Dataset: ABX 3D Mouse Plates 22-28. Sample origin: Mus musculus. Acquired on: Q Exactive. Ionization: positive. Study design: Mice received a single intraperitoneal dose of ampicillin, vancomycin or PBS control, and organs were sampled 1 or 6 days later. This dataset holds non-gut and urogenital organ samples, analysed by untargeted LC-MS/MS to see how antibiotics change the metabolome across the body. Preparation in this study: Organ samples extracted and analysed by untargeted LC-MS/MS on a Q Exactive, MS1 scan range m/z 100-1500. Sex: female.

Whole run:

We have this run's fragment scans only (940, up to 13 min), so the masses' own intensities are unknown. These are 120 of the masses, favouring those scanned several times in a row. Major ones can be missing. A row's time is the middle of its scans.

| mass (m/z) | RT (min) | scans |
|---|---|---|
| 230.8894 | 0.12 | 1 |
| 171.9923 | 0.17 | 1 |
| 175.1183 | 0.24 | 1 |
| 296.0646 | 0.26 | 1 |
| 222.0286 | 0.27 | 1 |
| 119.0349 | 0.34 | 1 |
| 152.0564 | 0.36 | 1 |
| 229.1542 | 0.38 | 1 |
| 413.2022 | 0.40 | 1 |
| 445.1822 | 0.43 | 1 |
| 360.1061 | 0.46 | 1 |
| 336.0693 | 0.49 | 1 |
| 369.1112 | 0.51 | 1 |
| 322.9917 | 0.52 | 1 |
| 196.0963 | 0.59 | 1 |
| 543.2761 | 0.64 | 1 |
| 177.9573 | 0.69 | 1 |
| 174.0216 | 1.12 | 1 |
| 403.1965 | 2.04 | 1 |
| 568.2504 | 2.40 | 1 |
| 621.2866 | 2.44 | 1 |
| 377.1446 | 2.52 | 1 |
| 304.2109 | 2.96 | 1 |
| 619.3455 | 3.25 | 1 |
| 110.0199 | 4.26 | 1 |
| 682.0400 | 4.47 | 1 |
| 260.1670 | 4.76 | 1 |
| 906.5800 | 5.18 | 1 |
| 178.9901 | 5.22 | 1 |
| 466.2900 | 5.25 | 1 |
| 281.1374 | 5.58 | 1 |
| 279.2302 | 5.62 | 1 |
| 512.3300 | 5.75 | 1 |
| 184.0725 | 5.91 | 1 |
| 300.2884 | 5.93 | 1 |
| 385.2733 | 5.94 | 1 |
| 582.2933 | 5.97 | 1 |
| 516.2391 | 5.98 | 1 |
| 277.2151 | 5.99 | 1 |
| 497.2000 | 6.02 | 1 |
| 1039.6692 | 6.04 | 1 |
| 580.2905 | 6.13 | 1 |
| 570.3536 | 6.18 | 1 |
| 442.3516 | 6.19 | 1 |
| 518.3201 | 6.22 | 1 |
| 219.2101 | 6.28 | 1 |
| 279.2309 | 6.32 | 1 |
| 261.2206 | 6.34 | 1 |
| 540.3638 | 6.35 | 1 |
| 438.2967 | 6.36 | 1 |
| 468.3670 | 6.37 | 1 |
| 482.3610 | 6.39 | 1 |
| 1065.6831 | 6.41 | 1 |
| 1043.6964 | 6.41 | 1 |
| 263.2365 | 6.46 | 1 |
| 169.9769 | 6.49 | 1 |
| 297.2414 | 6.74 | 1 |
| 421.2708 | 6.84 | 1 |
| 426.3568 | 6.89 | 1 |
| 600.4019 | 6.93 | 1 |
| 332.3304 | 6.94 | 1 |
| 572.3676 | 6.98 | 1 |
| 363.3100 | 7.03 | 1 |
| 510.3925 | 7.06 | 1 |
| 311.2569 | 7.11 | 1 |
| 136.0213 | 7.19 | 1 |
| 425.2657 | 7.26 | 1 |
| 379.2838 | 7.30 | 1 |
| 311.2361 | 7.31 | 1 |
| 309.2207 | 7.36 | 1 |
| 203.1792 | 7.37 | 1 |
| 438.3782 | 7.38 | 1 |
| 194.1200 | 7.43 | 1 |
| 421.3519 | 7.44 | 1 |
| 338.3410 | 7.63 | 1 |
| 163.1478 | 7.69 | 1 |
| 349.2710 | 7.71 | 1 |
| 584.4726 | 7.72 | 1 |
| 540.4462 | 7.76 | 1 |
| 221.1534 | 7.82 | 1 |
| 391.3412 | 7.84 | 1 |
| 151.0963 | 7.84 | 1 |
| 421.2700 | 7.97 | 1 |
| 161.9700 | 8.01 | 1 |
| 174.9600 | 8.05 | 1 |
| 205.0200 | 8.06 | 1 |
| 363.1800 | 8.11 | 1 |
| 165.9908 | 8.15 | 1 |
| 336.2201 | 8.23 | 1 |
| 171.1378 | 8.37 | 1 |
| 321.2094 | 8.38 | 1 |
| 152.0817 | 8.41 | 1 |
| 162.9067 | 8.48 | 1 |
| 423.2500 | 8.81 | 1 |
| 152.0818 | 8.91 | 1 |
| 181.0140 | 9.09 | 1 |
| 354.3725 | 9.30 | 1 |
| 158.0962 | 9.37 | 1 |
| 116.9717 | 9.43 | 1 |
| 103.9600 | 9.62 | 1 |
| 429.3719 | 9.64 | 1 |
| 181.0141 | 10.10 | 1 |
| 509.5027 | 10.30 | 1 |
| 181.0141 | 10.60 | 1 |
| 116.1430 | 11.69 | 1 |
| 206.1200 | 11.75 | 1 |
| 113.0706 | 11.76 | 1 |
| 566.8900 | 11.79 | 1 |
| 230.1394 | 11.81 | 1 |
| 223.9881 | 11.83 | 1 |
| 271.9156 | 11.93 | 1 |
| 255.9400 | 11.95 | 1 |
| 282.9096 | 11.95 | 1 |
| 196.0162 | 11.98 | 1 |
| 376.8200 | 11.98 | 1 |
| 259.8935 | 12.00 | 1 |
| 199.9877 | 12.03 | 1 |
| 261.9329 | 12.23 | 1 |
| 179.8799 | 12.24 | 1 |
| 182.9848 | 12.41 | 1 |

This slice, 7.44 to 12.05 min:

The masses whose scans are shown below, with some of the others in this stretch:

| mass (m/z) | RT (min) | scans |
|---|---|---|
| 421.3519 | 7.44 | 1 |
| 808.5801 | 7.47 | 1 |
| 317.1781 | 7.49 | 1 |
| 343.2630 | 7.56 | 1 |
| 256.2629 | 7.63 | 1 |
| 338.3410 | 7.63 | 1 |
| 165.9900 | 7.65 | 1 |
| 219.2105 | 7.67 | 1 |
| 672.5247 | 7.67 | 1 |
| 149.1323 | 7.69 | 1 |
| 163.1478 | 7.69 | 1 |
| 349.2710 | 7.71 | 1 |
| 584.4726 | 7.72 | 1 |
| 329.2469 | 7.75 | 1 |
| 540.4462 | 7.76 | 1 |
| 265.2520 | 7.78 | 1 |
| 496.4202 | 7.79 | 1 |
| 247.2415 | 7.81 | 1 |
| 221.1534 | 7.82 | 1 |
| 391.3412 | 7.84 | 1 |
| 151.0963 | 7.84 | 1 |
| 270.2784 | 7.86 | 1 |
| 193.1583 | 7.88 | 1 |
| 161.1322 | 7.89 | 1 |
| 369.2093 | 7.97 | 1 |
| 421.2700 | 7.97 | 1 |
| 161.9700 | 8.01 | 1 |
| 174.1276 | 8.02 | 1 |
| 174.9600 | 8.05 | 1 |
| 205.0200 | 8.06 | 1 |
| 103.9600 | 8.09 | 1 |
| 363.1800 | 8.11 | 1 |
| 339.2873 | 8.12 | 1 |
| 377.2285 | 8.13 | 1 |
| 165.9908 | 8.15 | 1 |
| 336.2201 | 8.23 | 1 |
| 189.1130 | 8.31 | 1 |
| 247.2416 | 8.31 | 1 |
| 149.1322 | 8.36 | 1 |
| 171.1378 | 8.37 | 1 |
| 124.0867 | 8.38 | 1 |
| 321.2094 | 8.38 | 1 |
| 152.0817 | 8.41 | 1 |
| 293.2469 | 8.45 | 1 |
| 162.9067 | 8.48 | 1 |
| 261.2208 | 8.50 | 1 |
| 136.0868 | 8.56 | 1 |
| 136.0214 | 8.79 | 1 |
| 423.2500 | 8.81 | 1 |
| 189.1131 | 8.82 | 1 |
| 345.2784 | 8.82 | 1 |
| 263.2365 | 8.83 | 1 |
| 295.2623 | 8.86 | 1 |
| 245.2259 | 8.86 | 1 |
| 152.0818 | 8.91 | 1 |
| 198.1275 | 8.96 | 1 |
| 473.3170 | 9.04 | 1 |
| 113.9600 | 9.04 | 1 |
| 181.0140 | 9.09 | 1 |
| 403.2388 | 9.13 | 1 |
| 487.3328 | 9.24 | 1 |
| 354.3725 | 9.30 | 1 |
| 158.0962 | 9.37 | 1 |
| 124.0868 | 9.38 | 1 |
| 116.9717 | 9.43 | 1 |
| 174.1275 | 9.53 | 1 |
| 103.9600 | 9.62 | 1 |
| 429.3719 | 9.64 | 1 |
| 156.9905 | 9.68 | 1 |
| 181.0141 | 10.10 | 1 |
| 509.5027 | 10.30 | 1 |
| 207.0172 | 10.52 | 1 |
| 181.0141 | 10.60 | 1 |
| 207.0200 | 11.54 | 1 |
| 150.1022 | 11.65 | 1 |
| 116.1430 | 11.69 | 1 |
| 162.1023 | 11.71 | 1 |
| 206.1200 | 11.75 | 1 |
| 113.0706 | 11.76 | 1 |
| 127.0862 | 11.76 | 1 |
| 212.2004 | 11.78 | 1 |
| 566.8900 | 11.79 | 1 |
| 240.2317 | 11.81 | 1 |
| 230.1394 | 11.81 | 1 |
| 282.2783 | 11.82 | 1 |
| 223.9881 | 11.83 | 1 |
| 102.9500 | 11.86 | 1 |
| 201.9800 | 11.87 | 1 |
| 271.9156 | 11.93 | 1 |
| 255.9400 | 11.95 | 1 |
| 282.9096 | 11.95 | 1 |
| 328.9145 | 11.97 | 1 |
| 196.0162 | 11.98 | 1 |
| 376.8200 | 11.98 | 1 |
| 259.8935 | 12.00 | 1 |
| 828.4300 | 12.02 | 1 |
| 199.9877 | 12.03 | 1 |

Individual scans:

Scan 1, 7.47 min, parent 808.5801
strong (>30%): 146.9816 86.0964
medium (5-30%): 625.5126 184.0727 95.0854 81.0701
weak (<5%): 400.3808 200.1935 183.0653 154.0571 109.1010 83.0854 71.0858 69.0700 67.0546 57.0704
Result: Likely formula C44H84NO8P ([M+Na]+, ion C44H84NNaO8P+). Class: Glycerophospholipids.
Peak assignments:
m/z 57.0704 C4H9+
m/z 81.0701 C6H9+
m/z 86.0964 C5H12N+
m/z 95.0854 C7H11+
m/z 146.9816 C2H5NaO4P+

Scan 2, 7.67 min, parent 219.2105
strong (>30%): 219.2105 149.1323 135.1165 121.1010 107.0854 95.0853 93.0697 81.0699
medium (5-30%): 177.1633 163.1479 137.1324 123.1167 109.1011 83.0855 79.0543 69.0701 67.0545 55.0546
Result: Ion formula C16H27+; adduct and structure open.
Peak assignments:
m/z 55.0546 C4H7+
m/z 67.0545 C5H7+
m/z 69.0701 C5H9+
m/z 79.0543 C6H7+
m/z 81.0699 C6H9+
m/z 83.0855 C6H11+
m/z 93.0697 C7H9+
m/z 95.0853 C7H11+
m/z 107.0854 C8H11+
m/z 109.1011 C8H13+
m/z 121.1010 C9H13+
m/z 123.1167 C9H15+
m/z 135.1165 C10H15+
m/z 137.1324 C10H17+
m/z 149.1323 C11H17+
m/z 163.1479 C12H19+
m/z 177.1633 C13H21+
m/z 219.2105 precursor

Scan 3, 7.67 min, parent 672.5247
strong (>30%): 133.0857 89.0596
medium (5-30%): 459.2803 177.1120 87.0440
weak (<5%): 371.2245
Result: Likely formula C34H70O11 ([M+NH4]+, ion C34H74NO11+). Class: Organooxygen compounds.
Peak assignments:
m/z 87.0440 C4H7O2+
m/z 89.0596 C4H9O2+
m/z 133.0857 C6H13O3+
m/z 177.1120 C8H17O4+
m/z 459.2803 C20H43O11+
Candidates for C34H70O11 [M+NH4]+, with the chance of each:
CCCCCCCCCCCCCCOCCOCCOCCOCCOCCOCCOCCOCCOCCOCCO (0.28)
CCCCCCCCCCCCC(C)OCCOCCOCCOCCOCCOCCOCCOCCOCCOCCO (in silico) (0.05)
not listed (0.67)

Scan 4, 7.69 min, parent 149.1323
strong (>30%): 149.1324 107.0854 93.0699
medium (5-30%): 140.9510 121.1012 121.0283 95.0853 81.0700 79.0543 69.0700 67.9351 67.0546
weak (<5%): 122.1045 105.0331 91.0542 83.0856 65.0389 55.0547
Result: Ion formula C11H17+; adduct and structure open.
Peak assignments:
m/z 55.0547 C4H7+
m/z 65.0389 C5H5+
m/z 67.0546 C5H7+
m/z 69.0700 C5H9+
m/z 79.0543 C6H7+
m/z 81.0700 C6H9+
m/z 91.0542 C7H7+
m/z 93.0699 C7H9+
m/z 95.0853 C7H11+
m/z 107.0854 C8H11+
m/z 121.1012 C9H13+
m/z 149.1324 precursor

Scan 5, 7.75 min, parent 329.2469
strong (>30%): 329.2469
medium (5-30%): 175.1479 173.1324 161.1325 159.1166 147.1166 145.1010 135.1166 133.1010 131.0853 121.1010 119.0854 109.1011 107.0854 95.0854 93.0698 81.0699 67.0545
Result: Ion formula C22H33O2+; adduct and structure open. Class: Fatty Acyls.
Peak assignments:
m/z 67.0545 C5H7+
m/z 81.0699 C6H9+
m/z 93.0698 C7H9+
m/z 95.0854 C7H11+
m/z 107.0854 C8H11+
m/z 109.1011 C8H13+
m/z 119.0854 C9H11+
m/z 121.1010 C9H13+
m/z 131.0853 C10H11+
m/z 133.1010 C10H13+
m/z 135.1166 C10H15+
m/z 145.1010 C11H13+
m/z 147.1166 C11H15+
m/z 159.1166 C12H15+
m/z 161.1325 C12H17+
m/z 173.1324 C13H17+
m/z 175.1479 C13H19+
m/z 329.2469 precursor

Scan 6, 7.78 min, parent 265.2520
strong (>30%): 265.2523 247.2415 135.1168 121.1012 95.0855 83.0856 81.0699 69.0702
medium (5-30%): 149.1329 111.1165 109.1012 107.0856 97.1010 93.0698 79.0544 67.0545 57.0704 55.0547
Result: Ion formula C18H33O+; adduct and structure open. Class: Fatty Acyls.
Peak assignments:
m/z 55.0547 C4H7+
m/z 57.0704 C4H9+
m/z 67.0545 C5H7+
m/z 69.0702 C5H9+
m/z 79.0544 C6H7+
m/z 81.0699 C6H9+
m/z 83.0856 C6H11+
m/z 93.0698 C7H9+
m/z 95.0855 C7H11+
m/z 97.1010 C7H13+
m/z 107.0856 C8H11+
m/z 109.1012 C8H13+
m/z 111.1165 C8H15+
m/z 121.1012 C9H13+
m/z 135.1168 C10H15+
m/z 149.1329 C11H17+
m/z 247.2415 C18H31+
m/z 265.2523 precursor

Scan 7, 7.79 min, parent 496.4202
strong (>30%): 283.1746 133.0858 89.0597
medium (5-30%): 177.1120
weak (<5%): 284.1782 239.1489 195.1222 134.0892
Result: Likely formula C26H54O7 ([M+NH4]+, ion C26H58NO7+). Class: Organooxygen compounds.
Peak assignments:
m/z 283.1746 C12H27O7+

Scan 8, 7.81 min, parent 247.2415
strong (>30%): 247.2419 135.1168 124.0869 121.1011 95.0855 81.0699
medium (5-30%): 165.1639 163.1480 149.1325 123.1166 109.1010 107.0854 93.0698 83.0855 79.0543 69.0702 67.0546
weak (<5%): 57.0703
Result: Ion formula C18H31+; adduct and structure open.
Peak assignments:
m/z 57.0703 C4H9+
m/z 67.0546 C5H7+
m/z 69.0702 C5H9+
m/z 79.0543 C6H7+
m/z 81.0699 C6H9+
m/z 83.0855 C6H11+
m/z 93.0698 C7H9+
m/z 95.0855 C7H11+
m/z 107.0854 C8H11+
m/z 109.1010 C8H13+
m/z 121.1011 C9H13+
m/z 123.1166 C9H15+
m/z 135.1168 C10H15+
m/z 149.1325 C11H17+
m/z 163.1480 C12H19+
m/z 165.1639 C12H21+
m/z 247.2419 precursor

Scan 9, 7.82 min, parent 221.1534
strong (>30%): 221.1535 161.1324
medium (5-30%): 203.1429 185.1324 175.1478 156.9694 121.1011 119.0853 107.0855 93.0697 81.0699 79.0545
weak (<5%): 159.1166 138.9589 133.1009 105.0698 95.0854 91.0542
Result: Ion formula C14H21O2+; adduct and structure open.
Peak assignments:
m/z 79.0545 C6H7+
m/z 81.0699 C6H9+
m/z 91.0542 C7H7+
m/z 93.0697 C7H9+
m/z 95.0854 C7H11+
m/z 105.0698 C8H9+
m/z 107.0855 C8H11+
m/z 119.0853 C9H11+
m/z 121.1011 C9H13+
m/z 133.1009 C10H13+
m/z 159.1166 C12H15+
m/z 161.1324 C12H17+
m/z 175.1478 C13H19+
m/z 185.1324 C14H17+
m/z 203.1429 C14H19O+
m/z 221.1535 precursor

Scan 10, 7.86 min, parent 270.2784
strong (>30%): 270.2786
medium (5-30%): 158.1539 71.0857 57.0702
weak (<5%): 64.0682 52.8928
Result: Likely formula C17H35NO ([M+H]+, ion C17H36NO+).
Peak assignments:
m/z 57.0702 C4H9+
m/z 71.0857 C5H11+
m/z 158.1539 C9H20NO+
m/z 270.2786 precursor
Candidates for C17H35NO [M+H]+, with the chance of each:
N,N-bis(2-ethylhexyl)formamide, CCCCC(CC)CN(C=O)CC(CC)CCCC (0.28)
N,N-dioctylformamide, CCCCCCCCN(C=O)CCCCCCCC (0.06)
N-octylnonanamide, CCCCCCCCNC(=O)CCCCCCCC (0.04)
not listed (0.62)

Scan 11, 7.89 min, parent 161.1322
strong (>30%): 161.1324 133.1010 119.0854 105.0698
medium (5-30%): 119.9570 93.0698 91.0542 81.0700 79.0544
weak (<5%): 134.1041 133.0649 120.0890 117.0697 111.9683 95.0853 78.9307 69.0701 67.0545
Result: Ion formula C12H17+; adduct and structure open.
Peak assignments:
m/z 67.0545 C5H7+
m/z 69.0701 C5H9+
m/z 79.0544 C6H7+
m/z 81.0700 C6H9+
m/z 91.0542 C7H7+
m/z 93.0698 C7H9+
m/z 95.0853 C7H11+
m/z 105.0698 C8H9+
m/z 119.0854 C9H11+
m/z 133.1010 C10H13+
m/z 161.1324 precursor
Candidates for C12H18O [M+H-H2O]+, with the chance of each:
CC1(C)C2CC=C(C3(O)CC3)C1C2 (0.05)
2-ethenyl-6-ethylidenebicyclo[2.2.2]octan-2-ol, C=CC1(O)CC2CCC1C(=CC)C2 (0.05)
not listed (0.90)

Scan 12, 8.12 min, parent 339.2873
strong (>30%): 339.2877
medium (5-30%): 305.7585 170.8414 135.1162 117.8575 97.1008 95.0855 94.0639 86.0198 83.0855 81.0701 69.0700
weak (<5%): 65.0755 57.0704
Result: Ion formula C21H39O3+; adduct and structure open.
Peak assignments:
m/z 57.0704 C4H9+
m/z 69.0700 C5H9+
m/z 81.0701 C6H9+
m/z 83.0855 C6H11+
m/z 95.0855 C7H11+
m/z 97.1008 C7H13+
m/z 135.1162 C10H15+
m/z 339.2877 precursor

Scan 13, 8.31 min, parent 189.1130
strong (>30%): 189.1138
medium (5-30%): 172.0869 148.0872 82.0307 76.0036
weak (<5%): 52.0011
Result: Ion formula C10H13N4+; adduct and structure open.
Peak assignments:
m/z 148.0872 C8H10N3+
m/z 172.0869 C10H10N3+
m/z 189.1138 precursor

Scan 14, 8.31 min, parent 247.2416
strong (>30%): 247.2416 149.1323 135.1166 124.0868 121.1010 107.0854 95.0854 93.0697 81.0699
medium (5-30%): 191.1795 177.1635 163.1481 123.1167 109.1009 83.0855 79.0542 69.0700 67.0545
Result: Ion formula C18H31+; adduct and structure open.
Peak assignments:
m/z 67.0545 C5H7+
m/z 69.0700 C5H9+
m/z 79.0542 C6H7+
m/z 81.0699 C6H9+
m/z 83.0855 C6H11+
m/z 93.0697 C7H9+
m/z 95.0854 C7H11+
m/z 107.0854 C8H11+
m/z 109.1009 C8H13+
m/z 121.1010 C9H13+
m/z 123.1167 C9H15+
m/z 135.1166 C10H15+
m/z 149.1323 C11H17+
m/z 163.1481 C12H19+
m/z 177.1635 C13H21+
m/z 191.1795 C14H23+
m/z 247.2416 precursor

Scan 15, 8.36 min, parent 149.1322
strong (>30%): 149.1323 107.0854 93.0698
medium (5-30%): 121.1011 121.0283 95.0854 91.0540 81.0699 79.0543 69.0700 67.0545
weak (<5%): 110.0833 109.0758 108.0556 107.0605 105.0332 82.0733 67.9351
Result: Ion formula C11H17+; adduct and structure open.
Peak assignments:
m/z 67.0545 C5H7+
m/z 69.0700 C5H9+
m/z 79.0543 C6H7+
m/z 81.0699 C6H9+
m/z 91.0540 C7H7+
m/z 93.0698 C7H9+
m/z 95.0854 C7H11+
m/z 107.0854 C8H11+
m/z 121.1011 C9H13+
m/z 149.1323 precursor

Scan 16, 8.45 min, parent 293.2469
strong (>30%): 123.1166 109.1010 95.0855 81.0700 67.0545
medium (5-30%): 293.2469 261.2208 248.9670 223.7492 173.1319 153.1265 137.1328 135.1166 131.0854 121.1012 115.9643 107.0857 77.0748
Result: Ion formula C19H33O2+; adduct and structure open. Class: Fatty Acyls.
Peak assignments:
m/z 67.0545 C5H7+
m/z 81.0700 C6H9+
m/z 95.0855 C7H11+
m/z 107.0857 C8H11+
m/z 109.1010 C8H13+
m/z 121.1012 C9H13+
m/z 123.1166 C9H15+
m/z 131.0854 C10H11+
m/z 135.1166 C10H15+
m/z 137.1328 C10H17+
m/z 153.1265 C10H17O+
m/z 261.2208 C18H29O+
m/z 293.2469 precursor

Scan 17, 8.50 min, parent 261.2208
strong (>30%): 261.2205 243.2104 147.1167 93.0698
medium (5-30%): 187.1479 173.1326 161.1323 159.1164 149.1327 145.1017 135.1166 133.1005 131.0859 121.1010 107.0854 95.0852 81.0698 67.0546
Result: Ion formula C18H29O+; adduct and structure open.
Peak assignments:
m/z 67.0546 C5H7+
m/z 81.0698 C6H9+
m/z 93.0698 C7H9+
m/z 95.0852 C7H11+
m/z 107.0854 C8H11+
m/z 121.1010 C9H13+
m/z 131.0859 C10H11+
m/z 133.1005 C10H13+
m/z 135.1166 C10H15+
m/z 145.1017 C11H13+
m/z 147.1167 C11H15+
m/z 149.1327 C11H17+
m/z 159.1164 C12H15+
m/z 161.1323 C12H17+
m/z 173.1326 C13H17+
m/z 187.1479 C14H19+
m/z 243.2104 C18H27+
m/z 261.2205 precursor

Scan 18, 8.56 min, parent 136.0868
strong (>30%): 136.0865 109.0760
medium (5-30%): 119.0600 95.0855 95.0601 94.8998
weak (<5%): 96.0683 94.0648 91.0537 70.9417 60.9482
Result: Ion formula C7H10N3+; adduct and structure open.
Peak assignments:
m/z 94.0648 C6H8N+
m/z 95.0601 C5H7N2+
m/z 109.0760 C6H9N2+
m/z 119.0600 C7H7N2+
m/z 136.0865 precursor

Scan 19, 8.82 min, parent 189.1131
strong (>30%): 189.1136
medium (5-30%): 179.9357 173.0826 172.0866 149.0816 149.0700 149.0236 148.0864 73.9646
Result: Ion formula C10H13N4+; adduct and structure open.
Peak assignments:
m/z 148.0864 C8H10N3+
m/z 149.0816 C7H9N4+
m/z 172.0866 C10H10N3+
m/z 173.0826 C9H9N4+
m/z 189.1136 precursor

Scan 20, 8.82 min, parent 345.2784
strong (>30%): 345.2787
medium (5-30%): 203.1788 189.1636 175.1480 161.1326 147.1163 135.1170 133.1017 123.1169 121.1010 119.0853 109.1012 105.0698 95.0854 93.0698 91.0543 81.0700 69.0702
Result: Tentatively the lipid FA 22:4;O methyl ester (C23H38O3, [M+H-H2O]+).
Peak assignments:
m/z 69.0702 C5H9+
m/z 81.0700 C6H9+
m/z 91.0543 C7H7+
m/z 93.0698 C7H9+
m/z 95.0854 C7H11+
m/z 105.0698 C8H9+
m/z 109.1012 C8H13+
m/z 119.0853 C9H11+
m/z 121.1010 C9H13+
m/z 123.1169 C9H15+
m/z 133.1017 C10H13+
m/z 135.1170 C10H15+
m/z 147.1163 C11H15+
m/z 161.1326 C12H17+
m/z 175.1480 C13H19+
m/z 189.1636 C14H21+
m/z 203.1788 C15H23+
m/z 345.2787 precursor

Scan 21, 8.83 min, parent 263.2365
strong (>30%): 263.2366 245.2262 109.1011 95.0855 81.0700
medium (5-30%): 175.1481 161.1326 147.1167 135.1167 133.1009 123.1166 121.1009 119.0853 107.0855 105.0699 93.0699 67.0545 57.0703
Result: Ion formula C18H31O+; adduct and structure open. Class: Fatty Acyls.
Peak assignments:
m/z 57.0703 C4H9+
m/z 67.0545 C5H7+
m/z 81.0700 C6H9+
m/z 93.0699 C7H9+
m/z 95.0855 C7H11+
m/z 105.0699 C8H9+
m/z 107.0855 C8H11+
m/z 109.1011 C8H13+
m/z 119.0853 C9H11+
m/z 121.1009 C9H13+
m/z 123.1166 C9H15+
m/z 133.1009 C10H13+
m/z 135.1167 C10H15+
m/z 147.1167 C11H15+
m/z 161.1326 C12H17+
m/z 175.1481 C13H19+
m/z 245.2262 C18H29+
m/z 263.2366 precursor

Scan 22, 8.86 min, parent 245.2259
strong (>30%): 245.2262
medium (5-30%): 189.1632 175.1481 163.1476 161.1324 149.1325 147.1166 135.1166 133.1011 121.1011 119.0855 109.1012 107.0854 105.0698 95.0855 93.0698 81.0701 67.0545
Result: Ion formula C18H29+; adduct and structure open.
Peak assignments:
m/z 67.0545 C5H7+
m/z 81.0701 C6H9+
m/z 93.0698 C7H9+
m/z 95.0855 C7H11+
m/z 105.0698 C8H9+
m/z 107.0854 C8H11+
m/z 109.1012 C8H13+
m/z 119.0855 C9H11+
m/z 121.1011 C9H13+
m/z 133.1011 C10H13+
m/z 135.1166 C10H15+
m/z 147.1166 C11H15+
m/z 149.1325 C11H17+
m/z 161.1324 C12H17+
m/z 163.1476 C12H19+
m/z 175.1481 C13H19+
m/z 189.1632 C14H21+
m/z 245.2262 precursor

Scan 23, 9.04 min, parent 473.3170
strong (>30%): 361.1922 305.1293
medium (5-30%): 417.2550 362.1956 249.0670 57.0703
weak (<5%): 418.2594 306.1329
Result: Likely formula C29H45O3P ([M+H]+, ion C29H46O3P+). Class: Benzene and substituted derivatives.
Peak assignments:
m/z 57.0703 C4H9+
m/z 249.0670 C13H14O3P+
m/z 305.1293 C17H22O3P+
m/z 361.1922 C21H30O3P+
m/z 417.2550 C25H38O3P+
Candidates for C29H45O3P [M+H]+, with the chance of each:
CC(C)(C)c1ccc(OP(C)(=O)Oc2ccc(C(C)(C)C)cc2C(C)(C)C)c(C(C)(C)C)c1 (0.25)
bis(2,4-ditert-butylphenyl) methyl phosphite, COP(Oc1ccc(C(C)(C)C)cc1C(C)(C)C)Oc1ccc(C(C)(C)C)cc1C(C)(C)C (0.14)
Cc1cc(C(C)(C)C)c(OP(O)Oc2ccc(C(C)(C)C)cc2C(C)(C)C)c(C(C)(C)C)c1 (0.11)
not listed (0.50)

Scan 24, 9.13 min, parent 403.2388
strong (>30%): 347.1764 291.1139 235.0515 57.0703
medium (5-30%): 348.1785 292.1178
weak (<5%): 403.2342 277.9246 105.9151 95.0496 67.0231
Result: Likely formula C24H35O3P ([M+H]+, ion C24H36O3P+). Class: Benzene and substituted derivatives.
Peak assignments:
m/z 57.0703 C4H9+
m/z 235.0515 C12H12O3P+
m/z 291.1139 C16H20O3P+
m/z 347.1764 C20H28O3P+
Candidates for C24H35O3P [M+H]+, with the chance of each:
CC(C)(C)c1ccc(OP(O)Oc2ccc(C(C)(C)C)cc2C(C)(C)C)cc1 (0.12)
CC(C)(C)c1ccc(OP(O)Oc2ccccc2C(C)(C)C)c(C(C)(C)C)c1 (0.09)
CCCCOP(Oc1ccc(C(C)(C)C)cc1)Oc1ccc(C(C)(C)C)cc1 (in silico) (0.04)
not listed (0.75)

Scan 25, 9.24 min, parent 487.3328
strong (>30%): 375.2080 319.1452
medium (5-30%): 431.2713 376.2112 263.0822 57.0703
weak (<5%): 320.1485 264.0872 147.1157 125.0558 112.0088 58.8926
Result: Likely formula C30H47O3P ([M+H]+, ion C30H48O3P+). Class: Benzene and substituted derivatives.
Peak assignments:
m/z 57.0703 C4H9+
m/z 263.0822 C14H16O3P+
m/z 319.1452 C18H24O3P+
m/z 375.2080 C22H32O3P+
m/z 431.2713 C26H40O3P+
Candidates for C30H47O3P [M+H]+, with the chance of each:
CCP(=O)(Oc1ccc(C(C)(C)C)cc1C(C)(C)C)Oc1ccc(C(C)(C)C)cc1C(C)(C)C (in silico) (0.08)
bis(2,4-ditert-butyl-6-methylphenyl) hydrogen phosphite, Cc1cc(C(C)(C)C)cc(C(C)(C)C)c1OP(O)Oc1c(C)cc(C(C)(C)C)cc1C(C)(C)C (0.06)
bis(2,4-ditert-butylphenyl) ethyl phosphite, CCOP(Oc1ccc(C(C)(C)C)cc1C(C)(C)C)Oc1ccc(C(C)(C)C)cc1C(C)(C)C (0.04)
bis(2,6-ditert-butyl-4-methylphenyl) hydrogen phosphite, Cc1cc(C(C)(C)C)c(OP(O)Oc2c(C(C)(C)C)cc(C)cc2C(C)(C)C)c(C(C)(C)C)c1 (0.04)
not listed (0.78)

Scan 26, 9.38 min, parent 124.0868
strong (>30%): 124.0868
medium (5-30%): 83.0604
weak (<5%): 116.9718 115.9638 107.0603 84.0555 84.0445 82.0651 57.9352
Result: Ion formula C6H10N3+; adduct and structure open. Class: Diazines.
Peak assignments:
m/z 82.0651 C5H8N+
m/z 83.0604 C4H7N2+
m/z 84.0555 C3H6N3+
m/z 107.0603 C6H7N2+
m/z 124.0868 precursor

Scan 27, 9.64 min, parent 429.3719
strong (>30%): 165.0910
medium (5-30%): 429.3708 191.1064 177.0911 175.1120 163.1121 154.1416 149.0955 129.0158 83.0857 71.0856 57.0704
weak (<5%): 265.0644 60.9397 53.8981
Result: Ion formula probably C29H49O2+. Class: Prenol lipids.
Peak assignments:
m/z 57.0704 C4H9+
m/z 71.0856 C5H11+
m/z 83.0857 C6H11+
m/z 149.0955 C10H13O+
m/z 163.1121 C11H15O+
m/z 165.0910 C10H13O2+
m/z 175.1120 C12H15O+
m/z 177.0911 C11H13O2+
m/z 191.1064 C12H15O2+
m/z 429.3708 precursor

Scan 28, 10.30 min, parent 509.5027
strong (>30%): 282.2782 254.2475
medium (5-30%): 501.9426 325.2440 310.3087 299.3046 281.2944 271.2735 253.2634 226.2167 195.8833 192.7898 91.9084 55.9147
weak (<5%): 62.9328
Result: Likely formula C32H64N2O2 ([M+H]+, ion C32H65N2O2+). Class: Fatty Acyls.
Peak assignments:
m/z 226.2167 C14H28NO+
m/z 253.2634 C16H33N2+
m/z 254.2475 C16H32NO+
m/z 271.2735 C16H35N2O+
m/z 281.2944 C18H37N2+
m/z 282.2782 C18H36NO+
m/z 299.3046 C18H39N2O+
Candidates for C32H64N2O2 [M+H]+, with the chance of each:
N-[2-(tetradecanoylamino)ethyl]hexadecanamide, CCCCCCCCCCCCCCCC(=O)NCCNC(=O)CCCCCCCCCCCCC (0.50)
not listed (0.50)

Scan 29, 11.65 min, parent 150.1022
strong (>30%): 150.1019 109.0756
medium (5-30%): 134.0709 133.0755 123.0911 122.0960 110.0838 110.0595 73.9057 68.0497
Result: Ion formula C8H12N3+; adduct and structure open.
Peak assignments:
m/z 68.0497 C4H6N+
m/z 109.0756 C6H9N2+
m/z 123.0911 C7H11N2+
m/z 133.0755 C8H9N2+
m/z 134.0709 C7H8N3+
m/z 150.1019 precursor

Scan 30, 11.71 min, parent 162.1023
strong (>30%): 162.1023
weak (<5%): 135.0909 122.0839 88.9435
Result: Likely formula C9H11N3 ([M+H]+, ion C9H12N3+).
Peak assignments:
m/z 122.0839 C7H10N2+•
m/z 135.0909 C8H11N2+
m/z 162.1023 precursor
Candidates for C9H11N3 [M+H]+, with the chance of each:
2-[(4,6-dimethyl-2-pyridinyl)amino]acetonitrile, Cc1cc(C)nc(NCC#N)c1 (0.33)
3-(2-isocyanoethyl)-1,4,5,6-tetrahydrocyclopenta[d]pyrazole, [C-]#[N+]CCc1n[nH]c2c1CCC2 (0.03)
not listed (0.64)

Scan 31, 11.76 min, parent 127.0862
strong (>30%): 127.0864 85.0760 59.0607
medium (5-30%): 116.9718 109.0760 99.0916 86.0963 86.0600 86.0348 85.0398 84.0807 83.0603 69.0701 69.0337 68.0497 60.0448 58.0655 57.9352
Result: Likely formula C6H10N2O ([M+H]+, ion C6H11N2O+).
Peak assignments:
m/z 58.0655 C3H8N+
m/z 59.0607 C2H7N2+
m/z 60.0448 C2H6NO+
m/z 68.0497 C4H6N+
m/z 69.0337 C4H5O+
m/z 69.0701 C5H9+
m/z 83.0603 C4H7N2+
m/z 84.0807 C5H10N+
m/z 85.0398 C3H5N2O+
m/z 85.0760 C4H9N2+
m/z 86.0600 C4H8NO+
m/z 99.0916 C5H11N2+
m/z 109.0760 C6H9N2+
m/z 127.0864 precursor
Candidates for C6H10N2O [M+H]+, with the chance of each:
2,4-dimethyl-4,5-dihydro-1H-pyrimidin-6-one, CC1=NC(C)CC(=O)N1 (0.45)
2-methyl-1,4,5,6-tetrahydro-1,3-diazepin-7-one, CC1=NCCCC(=O)N1 (0.06)
not listed (0.49)

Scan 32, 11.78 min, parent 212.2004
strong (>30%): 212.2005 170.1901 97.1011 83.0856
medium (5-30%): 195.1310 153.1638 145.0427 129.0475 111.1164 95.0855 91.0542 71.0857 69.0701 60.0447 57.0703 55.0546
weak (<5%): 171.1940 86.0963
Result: Ion formula C13H26NO+; adduct and structure open.
Peak assignments:
m/z 55.0546 C4H7+
m/z 57.0703 C4H9+
m/z 60.0447 C2H6NO+
m/z 69.0701 C5H9+
m/z 71.0857 C5H11+
m/z 83.0856 C6H11+
m/z 86.0963 C5H12N+
m/z 91.0542 C7H7+
m/z 95.0855 C7H11+
m/z 97.1011 C7H13+
m/z 111.1164 C8H15+
m/z 153.1638 C11H21+
m/z 170.1901 C11H24N+
m/z 212.2005 precursor

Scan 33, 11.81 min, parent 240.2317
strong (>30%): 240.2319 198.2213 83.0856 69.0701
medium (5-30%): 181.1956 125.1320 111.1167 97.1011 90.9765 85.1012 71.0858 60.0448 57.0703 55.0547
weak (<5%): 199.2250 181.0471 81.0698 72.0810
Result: Ion formula C15H30NO+; adduct and structure open.
Peak assignments:
m/z 55.0547 C4H7+
m/z 57.0703 C4H9+
m/z 60.0448 C2H6NO+
m/z 69.0701 C5H9+
m/z 71.0858 C5H11+
m/z 83.0856 C6H11+
m/z 85.1012 C6H13+
m/z 97.1011 C7H13+
m/z 111.1167 C8H15+
m/z 125.1320 C9H17+
m/z 181.1956 C13H25+
m/z 198.2213 C13H28N+
m/z 240.2319 precursor

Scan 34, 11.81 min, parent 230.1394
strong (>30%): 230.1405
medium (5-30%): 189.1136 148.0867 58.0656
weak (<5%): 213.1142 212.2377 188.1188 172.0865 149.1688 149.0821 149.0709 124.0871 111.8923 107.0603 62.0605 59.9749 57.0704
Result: Ion formula C12H16N5+; adduct and structure open. Class: Diazines.
Peak assignments:
m/z 57.0704 C4H9+
m/z 58.0656 C3H8N+
m/z 107.0603 C6H7N2+
m/z 124.0871 C6H10N3+
m/z 148.0867 C8H10N3+
m/z 149.0821 C7H9N4+
m/z 172.0865 C10H10N3+
m/z 188.1188 C11H14N3+
m/z 189.1136 C10H13N4+
m/z 230.1405 precursor

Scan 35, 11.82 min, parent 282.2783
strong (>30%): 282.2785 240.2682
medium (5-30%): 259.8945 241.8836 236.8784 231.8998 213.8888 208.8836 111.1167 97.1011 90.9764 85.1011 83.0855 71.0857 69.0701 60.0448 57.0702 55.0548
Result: Ion formula C18H36NO+; adduct and structure open.
Peak assignments:
m/z 55.0548 C4H7+
m/z 57.0702 C4H9+
m/z 60.0448 C2H6NO+
m/z 69.0701 C5H9+
m/z 71.0857 C5H11+
m/z 83.0855 C6H11+
m/z 85.1011 C6H13+
m/z 97.1011 C7H13+
m/z 111.1167 C8H15+
m/z 240.2682 C16H34N+
m/z 282.2785 precursor
Candidates, with the chance of each:
N-[(E)-hexadec-2-enyl]acetamide, CCCCCCCCCCCCCC=CCNC(C)=O as [M+H]+ (0.44)
N-[(2S,3R)-3-hydroxyhexadecan-2-yl]acetamide, CCCCCCCCCCCCCC(O)C(C)NC(C)=O as [M+H-H2O]+ (0.08)
not listed (0.48)

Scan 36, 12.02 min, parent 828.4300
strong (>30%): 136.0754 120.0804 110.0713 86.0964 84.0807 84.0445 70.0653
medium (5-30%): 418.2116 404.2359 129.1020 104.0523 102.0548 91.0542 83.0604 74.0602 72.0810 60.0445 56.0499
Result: Small ions: 136.0754 C8H10NO+, 129.1020 C6H13N2O+, 120.0804 C8H10N+, 110.0713 C5H8N3+, 102.0548 C4H8NO2+, 91.0542 C7H7+, 86.0964 C5H12N+, 84.0807 C5H10N+, 84.0445 C4H6NO+, 83.0604 C4H7N2+, 74.0602 C3H8NO+, 72.0810 C4H10N+, 70.0653 C4H8N+, 60.0445 C2H6NO+, 56.0499 C3H6N+. Possible markers: 136.0754 (tyrosine immonium), 120.0804 (phenylalanine immonium), 110.0713 (histidine immonium). No formula scored well. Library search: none.

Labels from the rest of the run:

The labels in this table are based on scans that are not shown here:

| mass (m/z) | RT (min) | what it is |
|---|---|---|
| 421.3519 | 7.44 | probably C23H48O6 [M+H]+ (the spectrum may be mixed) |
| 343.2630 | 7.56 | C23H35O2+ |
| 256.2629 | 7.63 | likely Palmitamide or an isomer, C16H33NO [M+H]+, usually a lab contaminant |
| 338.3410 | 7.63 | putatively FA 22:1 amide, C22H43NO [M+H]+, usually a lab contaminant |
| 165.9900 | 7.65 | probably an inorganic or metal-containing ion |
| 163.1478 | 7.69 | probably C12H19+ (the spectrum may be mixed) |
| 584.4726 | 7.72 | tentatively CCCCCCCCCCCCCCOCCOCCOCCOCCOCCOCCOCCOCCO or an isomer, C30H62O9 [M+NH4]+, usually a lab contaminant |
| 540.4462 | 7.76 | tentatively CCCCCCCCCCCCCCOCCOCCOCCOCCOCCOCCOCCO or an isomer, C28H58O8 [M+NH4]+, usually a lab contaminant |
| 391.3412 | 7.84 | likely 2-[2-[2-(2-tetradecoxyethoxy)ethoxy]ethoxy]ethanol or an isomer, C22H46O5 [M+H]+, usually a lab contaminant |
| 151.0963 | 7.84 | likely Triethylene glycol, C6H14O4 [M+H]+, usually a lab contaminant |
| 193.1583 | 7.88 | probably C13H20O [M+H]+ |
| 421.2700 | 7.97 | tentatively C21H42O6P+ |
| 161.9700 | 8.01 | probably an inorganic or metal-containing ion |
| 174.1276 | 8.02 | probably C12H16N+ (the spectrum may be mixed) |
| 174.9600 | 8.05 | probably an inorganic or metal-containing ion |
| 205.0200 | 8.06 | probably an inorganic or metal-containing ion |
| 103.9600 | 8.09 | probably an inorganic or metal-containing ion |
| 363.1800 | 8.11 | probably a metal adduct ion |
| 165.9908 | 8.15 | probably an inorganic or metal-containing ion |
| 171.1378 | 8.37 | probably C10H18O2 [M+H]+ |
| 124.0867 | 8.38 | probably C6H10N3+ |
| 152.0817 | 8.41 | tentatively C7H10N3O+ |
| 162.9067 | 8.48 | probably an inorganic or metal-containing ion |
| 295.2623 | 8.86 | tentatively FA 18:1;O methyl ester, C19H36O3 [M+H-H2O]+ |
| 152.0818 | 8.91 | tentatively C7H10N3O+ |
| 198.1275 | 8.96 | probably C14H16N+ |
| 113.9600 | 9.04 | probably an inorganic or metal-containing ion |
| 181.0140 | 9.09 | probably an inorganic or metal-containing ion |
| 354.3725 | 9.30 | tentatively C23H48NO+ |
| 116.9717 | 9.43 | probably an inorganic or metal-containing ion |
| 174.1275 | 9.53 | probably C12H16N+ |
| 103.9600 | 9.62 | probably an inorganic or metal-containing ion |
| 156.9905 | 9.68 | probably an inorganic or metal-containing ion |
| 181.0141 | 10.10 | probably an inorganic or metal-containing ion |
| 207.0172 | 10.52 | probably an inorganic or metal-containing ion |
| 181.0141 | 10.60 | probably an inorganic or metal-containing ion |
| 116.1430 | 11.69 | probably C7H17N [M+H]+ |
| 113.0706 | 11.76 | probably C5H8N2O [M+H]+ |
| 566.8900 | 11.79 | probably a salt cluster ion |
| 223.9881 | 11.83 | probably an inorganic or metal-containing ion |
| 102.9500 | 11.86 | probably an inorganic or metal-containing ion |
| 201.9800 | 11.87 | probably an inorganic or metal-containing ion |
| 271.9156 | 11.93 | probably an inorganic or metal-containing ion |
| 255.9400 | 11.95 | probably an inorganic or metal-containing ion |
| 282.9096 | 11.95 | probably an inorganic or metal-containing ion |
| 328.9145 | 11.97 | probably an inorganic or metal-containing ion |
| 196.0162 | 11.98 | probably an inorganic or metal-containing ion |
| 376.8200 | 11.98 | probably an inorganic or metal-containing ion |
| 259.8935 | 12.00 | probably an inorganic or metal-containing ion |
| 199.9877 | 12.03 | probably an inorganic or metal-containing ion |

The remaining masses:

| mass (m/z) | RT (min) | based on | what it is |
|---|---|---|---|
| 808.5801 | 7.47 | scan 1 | probably C44H84NO8P [M+Na]+ |
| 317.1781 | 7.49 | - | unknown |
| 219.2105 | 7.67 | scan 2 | C16H27+ |
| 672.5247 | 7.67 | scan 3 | probably C34H70O11 [M+NH4]+, in a PEG-type series, so probably a contaminant |
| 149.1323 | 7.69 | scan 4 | C11H17+ |
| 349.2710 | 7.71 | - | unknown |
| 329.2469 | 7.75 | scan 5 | C22H33O2+ |
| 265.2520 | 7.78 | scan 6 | C18H33O+ |
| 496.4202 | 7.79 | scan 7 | probably C26H54O7 [M+NH4]+, in a PEG-type series, so probably a contaminant |
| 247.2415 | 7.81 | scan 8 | C18H31+ |
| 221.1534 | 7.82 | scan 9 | C14H21O2+ |
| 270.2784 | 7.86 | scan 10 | probably C17H35NO [M+H]+ |
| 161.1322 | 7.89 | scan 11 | C12H17+ |
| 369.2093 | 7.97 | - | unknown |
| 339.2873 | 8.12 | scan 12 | C21H39O3+ |
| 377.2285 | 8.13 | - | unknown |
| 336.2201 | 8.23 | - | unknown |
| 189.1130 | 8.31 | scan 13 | C10H13N4+ |
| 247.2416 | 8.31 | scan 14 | C18H31+ |
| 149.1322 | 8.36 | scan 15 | C11H17+ |
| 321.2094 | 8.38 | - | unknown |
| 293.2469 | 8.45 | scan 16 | C19H33O2+ |
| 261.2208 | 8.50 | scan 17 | C18H29O+ |
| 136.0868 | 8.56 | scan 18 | C7H10N3+ |
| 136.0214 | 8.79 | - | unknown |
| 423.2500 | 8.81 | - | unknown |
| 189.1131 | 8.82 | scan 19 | C10H13N4+ |
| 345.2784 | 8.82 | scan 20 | tentatively FA 22:4;O methyl ester, C23H38O3 [M+H-H2O]+ |
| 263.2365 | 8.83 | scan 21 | C18H31O+ |
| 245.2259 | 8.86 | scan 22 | C18H29+ |
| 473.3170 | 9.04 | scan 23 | probably C29H45O3P [M+H]+ |
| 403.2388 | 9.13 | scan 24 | probably C24H35O3P [M+H]+ |
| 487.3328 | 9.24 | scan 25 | probably C30H47O3P [M+H]+ |
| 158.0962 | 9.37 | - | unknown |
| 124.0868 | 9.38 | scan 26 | C6H10N3+ |
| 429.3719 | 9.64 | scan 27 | tentatively C29H49O2+ |
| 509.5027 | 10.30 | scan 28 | probably C32H64N2O2 [M+H]+ |
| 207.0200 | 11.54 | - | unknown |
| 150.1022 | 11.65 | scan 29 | C8H12N3+ |
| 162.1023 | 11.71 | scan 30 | probably C9H11N3 [M+H]+ |
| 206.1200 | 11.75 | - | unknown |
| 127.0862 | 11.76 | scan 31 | probably C6H10N2O [M+H]+ |
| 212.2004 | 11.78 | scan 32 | C13H26NO+ |
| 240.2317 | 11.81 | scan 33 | C15H30NO+ |
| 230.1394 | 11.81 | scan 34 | C12H16N5+ |
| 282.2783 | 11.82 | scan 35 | C18H36NO+ |
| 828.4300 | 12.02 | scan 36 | unknown |